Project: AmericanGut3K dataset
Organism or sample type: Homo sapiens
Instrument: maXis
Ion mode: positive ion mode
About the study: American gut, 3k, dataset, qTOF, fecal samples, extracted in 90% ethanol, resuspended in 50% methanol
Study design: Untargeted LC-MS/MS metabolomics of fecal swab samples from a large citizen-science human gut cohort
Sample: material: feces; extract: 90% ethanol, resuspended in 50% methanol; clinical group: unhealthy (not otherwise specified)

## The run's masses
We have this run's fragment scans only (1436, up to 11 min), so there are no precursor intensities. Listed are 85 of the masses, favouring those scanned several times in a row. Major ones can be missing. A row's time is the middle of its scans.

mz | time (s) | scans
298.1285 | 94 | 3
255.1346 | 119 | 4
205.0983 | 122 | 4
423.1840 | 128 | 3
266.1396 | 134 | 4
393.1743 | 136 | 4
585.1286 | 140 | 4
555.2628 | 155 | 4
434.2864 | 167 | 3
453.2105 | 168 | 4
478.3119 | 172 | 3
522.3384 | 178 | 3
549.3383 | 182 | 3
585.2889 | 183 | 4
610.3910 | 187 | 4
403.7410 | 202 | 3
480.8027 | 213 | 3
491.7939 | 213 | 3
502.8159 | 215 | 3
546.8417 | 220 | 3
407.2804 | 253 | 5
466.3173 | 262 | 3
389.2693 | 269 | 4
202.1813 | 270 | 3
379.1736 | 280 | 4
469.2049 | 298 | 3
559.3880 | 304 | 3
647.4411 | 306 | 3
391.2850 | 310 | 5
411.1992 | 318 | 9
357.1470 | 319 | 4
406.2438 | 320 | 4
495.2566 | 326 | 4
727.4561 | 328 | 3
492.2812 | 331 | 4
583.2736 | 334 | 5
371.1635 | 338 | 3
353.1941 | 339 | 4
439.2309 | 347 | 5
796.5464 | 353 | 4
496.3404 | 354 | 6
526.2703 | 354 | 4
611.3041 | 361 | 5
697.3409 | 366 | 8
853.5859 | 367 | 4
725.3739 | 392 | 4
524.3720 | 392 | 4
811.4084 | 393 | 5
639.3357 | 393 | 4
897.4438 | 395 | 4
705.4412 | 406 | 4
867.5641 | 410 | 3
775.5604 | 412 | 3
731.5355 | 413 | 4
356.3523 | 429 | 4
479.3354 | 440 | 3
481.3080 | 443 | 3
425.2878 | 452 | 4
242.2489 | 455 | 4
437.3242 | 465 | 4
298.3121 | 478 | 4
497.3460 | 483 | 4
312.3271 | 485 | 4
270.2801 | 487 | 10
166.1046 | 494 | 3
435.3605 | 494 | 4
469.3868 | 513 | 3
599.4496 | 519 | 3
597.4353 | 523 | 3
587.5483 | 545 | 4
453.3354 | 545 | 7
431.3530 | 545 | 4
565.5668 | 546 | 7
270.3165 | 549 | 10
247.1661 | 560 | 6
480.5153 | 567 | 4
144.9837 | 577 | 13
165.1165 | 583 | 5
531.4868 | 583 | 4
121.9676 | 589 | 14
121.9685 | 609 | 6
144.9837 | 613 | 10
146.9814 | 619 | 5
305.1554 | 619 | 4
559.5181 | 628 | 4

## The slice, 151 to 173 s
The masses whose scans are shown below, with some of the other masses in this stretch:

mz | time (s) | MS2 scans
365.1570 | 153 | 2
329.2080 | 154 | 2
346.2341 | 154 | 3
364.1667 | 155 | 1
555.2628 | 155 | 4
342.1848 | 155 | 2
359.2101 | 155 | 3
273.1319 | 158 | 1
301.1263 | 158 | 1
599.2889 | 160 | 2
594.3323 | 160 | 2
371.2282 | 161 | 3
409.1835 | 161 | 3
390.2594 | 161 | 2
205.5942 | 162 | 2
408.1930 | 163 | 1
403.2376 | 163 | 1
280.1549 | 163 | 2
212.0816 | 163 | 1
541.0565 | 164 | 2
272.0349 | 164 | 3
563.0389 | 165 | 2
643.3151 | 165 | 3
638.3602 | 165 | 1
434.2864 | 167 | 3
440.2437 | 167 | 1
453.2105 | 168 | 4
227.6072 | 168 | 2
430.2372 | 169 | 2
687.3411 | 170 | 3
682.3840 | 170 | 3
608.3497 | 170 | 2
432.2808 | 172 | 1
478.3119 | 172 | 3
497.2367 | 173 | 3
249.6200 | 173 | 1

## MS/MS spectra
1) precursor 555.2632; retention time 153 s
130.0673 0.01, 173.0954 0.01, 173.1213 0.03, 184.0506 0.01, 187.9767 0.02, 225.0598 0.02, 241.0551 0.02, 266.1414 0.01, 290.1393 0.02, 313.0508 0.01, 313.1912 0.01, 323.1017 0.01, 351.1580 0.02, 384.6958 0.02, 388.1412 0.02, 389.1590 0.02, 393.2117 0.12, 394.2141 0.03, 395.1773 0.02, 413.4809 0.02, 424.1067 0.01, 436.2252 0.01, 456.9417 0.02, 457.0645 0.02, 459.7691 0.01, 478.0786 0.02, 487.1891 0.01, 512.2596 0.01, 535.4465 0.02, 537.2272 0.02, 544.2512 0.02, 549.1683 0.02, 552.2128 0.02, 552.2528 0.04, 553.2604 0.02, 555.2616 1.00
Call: Ion formula probably C22H44NaO14+. Another ion of the same compound would help confirm this.

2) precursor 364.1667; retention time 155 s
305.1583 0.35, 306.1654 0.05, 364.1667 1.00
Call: Ion formula probably C21H22N3O3+. This scan alone may not settle the call.

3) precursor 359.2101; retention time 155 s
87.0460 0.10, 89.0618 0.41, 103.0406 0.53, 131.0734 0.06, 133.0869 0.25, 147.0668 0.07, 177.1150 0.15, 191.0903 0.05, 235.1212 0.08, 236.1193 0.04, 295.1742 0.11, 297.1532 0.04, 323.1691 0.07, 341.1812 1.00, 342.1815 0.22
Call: Probably not a sample metabolite as such: magnesium adduct ion, MgC17H35O4S+. Confidence 0.81.

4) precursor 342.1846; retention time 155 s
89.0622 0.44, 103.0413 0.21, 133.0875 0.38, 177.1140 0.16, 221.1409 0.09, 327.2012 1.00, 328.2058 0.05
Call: Probably not a sample metabolite as such: magnesium adduct ion, MgC18H28N3S+. Confidence 0.64.

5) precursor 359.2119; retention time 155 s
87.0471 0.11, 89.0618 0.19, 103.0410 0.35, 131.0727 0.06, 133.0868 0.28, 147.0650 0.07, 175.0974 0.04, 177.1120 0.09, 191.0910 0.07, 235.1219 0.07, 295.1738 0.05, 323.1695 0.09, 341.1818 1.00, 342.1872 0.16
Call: Probably not a sample metabolite as such: magnesium adduct ion, MgC17H35O4S+. Confidence 0.81.

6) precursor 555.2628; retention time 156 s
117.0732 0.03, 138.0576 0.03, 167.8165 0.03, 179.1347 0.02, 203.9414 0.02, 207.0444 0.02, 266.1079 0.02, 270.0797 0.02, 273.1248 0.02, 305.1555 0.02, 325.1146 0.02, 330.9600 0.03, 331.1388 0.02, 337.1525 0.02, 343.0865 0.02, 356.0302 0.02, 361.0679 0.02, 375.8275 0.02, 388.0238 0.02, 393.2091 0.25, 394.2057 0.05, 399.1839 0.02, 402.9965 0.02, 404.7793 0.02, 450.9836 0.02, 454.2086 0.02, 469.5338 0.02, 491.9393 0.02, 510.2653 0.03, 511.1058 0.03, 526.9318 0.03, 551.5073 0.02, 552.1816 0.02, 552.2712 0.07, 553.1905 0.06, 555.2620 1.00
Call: The ion is C22H44NaO14+. Another ion of the same compound would help confirm this.

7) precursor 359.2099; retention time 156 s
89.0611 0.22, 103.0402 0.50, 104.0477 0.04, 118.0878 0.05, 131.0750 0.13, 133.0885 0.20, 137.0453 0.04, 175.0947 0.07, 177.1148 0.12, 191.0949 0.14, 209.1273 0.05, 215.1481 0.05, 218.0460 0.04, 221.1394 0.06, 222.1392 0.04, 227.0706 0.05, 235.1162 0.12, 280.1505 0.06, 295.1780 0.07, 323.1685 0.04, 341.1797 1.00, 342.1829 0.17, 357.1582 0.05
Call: Probably not a sample metabolite as such: magnesium adduct ion, MgC17H35O4S+. Confidence 0.81.

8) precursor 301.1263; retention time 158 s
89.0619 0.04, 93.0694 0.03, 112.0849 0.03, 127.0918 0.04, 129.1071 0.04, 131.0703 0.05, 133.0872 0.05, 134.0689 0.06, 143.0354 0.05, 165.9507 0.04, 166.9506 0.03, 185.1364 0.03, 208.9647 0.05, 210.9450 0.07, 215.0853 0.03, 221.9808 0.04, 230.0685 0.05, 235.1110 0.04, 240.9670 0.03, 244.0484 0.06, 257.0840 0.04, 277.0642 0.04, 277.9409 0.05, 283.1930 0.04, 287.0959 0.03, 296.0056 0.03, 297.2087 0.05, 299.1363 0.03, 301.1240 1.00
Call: Ion formula probably C12H22NaO7+. Another ion of the same compound would help confirm this.

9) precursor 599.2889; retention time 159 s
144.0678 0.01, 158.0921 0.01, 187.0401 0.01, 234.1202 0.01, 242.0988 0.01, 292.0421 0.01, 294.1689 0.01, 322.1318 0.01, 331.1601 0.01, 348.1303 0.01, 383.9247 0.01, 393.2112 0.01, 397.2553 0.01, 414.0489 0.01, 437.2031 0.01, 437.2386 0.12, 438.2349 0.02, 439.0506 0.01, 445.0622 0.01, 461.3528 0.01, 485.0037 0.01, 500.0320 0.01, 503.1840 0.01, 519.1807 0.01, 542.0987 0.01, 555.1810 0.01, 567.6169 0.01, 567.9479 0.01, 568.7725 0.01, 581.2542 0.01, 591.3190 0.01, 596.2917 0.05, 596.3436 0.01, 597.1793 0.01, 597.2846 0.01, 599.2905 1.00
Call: Ion formula probably C24H48NaO15+. Another ion of the same compound would help confirm this.

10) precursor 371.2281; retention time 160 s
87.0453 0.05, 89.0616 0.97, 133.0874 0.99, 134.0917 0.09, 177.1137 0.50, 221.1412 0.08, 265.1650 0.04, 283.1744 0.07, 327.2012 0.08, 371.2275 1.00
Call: The ion is C16H35O9+. This scan alone may not settle the call. Much of the strong signal is not assigned to this ion.

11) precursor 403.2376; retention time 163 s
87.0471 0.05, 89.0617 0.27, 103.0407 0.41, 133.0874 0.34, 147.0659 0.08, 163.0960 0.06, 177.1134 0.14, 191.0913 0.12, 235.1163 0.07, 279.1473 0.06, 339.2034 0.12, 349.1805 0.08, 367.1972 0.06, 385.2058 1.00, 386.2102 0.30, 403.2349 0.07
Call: Probably not a sample metabolite as such: magnesium adduct ion, MgC14H36N4O6Na+. Confidence 0.73.

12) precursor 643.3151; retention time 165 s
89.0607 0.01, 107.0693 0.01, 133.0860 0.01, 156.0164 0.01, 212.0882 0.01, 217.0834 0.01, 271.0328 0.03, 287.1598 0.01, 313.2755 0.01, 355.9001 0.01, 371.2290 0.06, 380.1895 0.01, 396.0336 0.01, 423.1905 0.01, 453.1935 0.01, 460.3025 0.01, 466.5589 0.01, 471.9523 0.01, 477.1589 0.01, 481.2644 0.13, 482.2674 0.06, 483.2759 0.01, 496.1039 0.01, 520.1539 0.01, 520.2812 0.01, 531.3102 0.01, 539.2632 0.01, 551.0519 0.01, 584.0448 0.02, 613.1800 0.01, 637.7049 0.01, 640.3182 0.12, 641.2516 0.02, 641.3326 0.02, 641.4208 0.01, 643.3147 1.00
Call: Ion formula probably C26H52NaO16+. This scan alone may not settle the call.

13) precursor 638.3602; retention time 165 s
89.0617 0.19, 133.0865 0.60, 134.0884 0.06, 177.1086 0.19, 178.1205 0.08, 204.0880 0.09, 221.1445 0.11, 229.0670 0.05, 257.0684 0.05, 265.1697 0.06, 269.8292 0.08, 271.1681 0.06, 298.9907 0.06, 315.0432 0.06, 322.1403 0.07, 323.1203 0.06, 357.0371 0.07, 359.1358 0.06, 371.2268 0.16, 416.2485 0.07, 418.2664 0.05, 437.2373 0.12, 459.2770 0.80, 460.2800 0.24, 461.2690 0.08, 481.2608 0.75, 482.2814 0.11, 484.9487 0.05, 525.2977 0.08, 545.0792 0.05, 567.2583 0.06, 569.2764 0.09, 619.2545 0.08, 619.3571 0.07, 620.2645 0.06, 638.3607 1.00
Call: The ion is C26H56NO16+. This scan alone may not settle the call.

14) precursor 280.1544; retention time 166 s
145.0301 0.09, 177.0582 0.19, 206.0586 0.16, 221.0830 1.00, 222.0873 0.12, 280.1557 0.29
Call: Ion formula probably C15H22NO4+. This scan alone may not settle the call.

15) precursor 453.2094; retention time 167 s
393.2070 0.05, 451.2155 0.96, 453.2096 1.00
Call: Ion formula probably C24H31F2O6+. This scan alone may not settle the call.

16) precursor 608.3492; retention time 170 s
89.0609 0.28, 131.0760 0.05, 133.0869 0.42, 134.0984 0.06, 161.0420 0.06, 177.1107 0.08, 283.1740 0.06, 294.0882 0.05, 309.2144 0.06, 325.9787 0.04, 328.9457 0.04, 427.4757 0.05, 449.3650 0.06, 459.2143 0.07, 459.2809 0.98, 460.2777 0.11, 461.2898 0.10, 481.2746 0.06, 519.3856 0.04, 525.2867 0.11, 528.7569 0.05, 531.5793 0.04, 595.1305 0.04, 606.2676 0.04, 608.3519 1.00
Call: Likely formula C25H50O15 ([M+NH4]+, ion C25H54NO15+). This scan alone may not settle the call. Confidence 0.78.
Possible structures for C25H50O15 [M+NH4]+ (probability): OCCOCCOCCOCCOCCOCCOCCOCCOCCOCCOC1OCC(O)C(O)C1O (in silico): 9%; OCCOCCOCCOCCOCCOCCOCCOCCOCCOCCOC1OC(CO)C(O)C1O (in silico): 4%; O=C(O)OCCOCCOCCOCCOCCOCCOCCOCCOCCOCCOCCOCCO: 3%; other: 84%

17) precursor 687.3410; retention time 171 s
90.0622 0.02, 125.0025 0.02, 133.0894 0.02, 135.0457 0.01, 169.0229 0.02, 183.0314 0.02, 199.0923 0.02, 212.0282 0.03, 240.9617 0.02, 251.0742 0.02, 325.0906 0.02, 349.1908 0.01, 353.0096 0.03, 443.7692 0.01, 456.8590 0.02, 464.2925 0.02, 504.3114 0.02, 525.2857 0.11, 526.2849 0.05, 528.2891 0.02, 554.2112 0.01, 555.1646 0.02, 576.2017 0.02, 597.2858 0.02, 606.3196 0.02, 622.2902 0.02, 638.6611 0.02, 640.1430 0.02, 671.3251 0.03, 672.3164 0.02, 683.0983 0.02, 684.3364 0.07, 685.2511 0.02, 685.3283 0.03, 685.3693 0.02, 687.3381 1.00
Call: Ion formula probably C28H56NaO17+. This scan alone may not settle the call.

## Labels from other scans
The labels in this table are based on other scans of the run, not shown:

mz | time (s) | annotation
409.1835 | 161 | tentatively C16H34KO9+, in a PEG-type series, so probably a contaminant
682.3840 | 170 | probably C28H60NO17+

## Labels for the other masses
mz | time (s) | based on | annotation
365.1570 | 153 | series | probably an ethoxylated polymer, in a series 44.026 Da apart in neutral mass
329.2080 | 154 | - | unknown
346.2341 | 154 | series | probably an ethoxylated polymer, in a series 44.026 Da apart in neutral mass
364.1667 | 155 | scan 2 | tentatively C21H22N3O3+
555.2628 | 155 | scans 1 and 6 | tentatively C22H44NaO14+, in a PEG-type series, so probably a contaminant
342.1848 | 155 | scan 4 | probably a magnesium adduct ion, in a PEG-type series, so probably a contaminant
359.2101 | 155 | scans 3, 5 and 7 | probably a magnesium adduct ion
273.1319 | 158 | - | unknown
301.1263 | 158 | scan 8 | tentatively C12H22NaO7+
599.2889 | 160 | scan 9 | tentatively C24H48NaO15+, in a PEG-type series, so probably a contaminant
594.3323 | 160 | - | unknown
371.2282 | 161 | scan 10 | probably C16H35O9+ (the spectrum may be mixed)
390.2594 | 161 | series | probably an ethoxylated polymer, in a series 44.026 Da apart in neutral mass
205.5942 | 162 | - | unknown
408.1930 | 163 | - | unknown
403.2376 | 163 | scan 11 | probably a magnesium adduct ion
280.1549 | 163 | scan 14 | tentatively C15H22NO4+
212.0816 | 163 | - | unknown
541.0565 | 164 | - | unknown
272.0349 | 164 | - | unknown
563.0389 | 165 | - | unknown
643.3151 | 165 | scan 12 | tentatively C26H52NaO16+, in a PEG-type series, so probably a contaminant
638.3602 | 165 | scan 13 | probably C26H56NO16+
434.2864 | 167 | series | probably an ethoxylated polymer, in a series 44.026 Da apart in neutral mass
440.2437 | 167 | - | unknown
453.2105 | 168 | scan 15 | tentatively C24H31F2O6+, in a PEG-type series, so probably a contaminant
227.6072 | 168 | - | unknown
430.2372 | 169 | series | probably an ethoxylated polymer, in a series 44.026 Da apart in neutral mass
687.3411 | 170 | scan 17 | tentatively C28H56NaO17+, in a PEG-type series, so probably a contaminant
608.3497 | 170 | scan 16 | probably C25H50O15 [M+NH4]+
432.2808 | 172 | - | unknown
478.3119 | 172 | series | probably an ethoxylated polymer, in a series 44.026 Da apart in neutral mass
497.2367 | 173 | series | probably an ethoxylated polymer, in a series 44.026 Da apart in neutral mass
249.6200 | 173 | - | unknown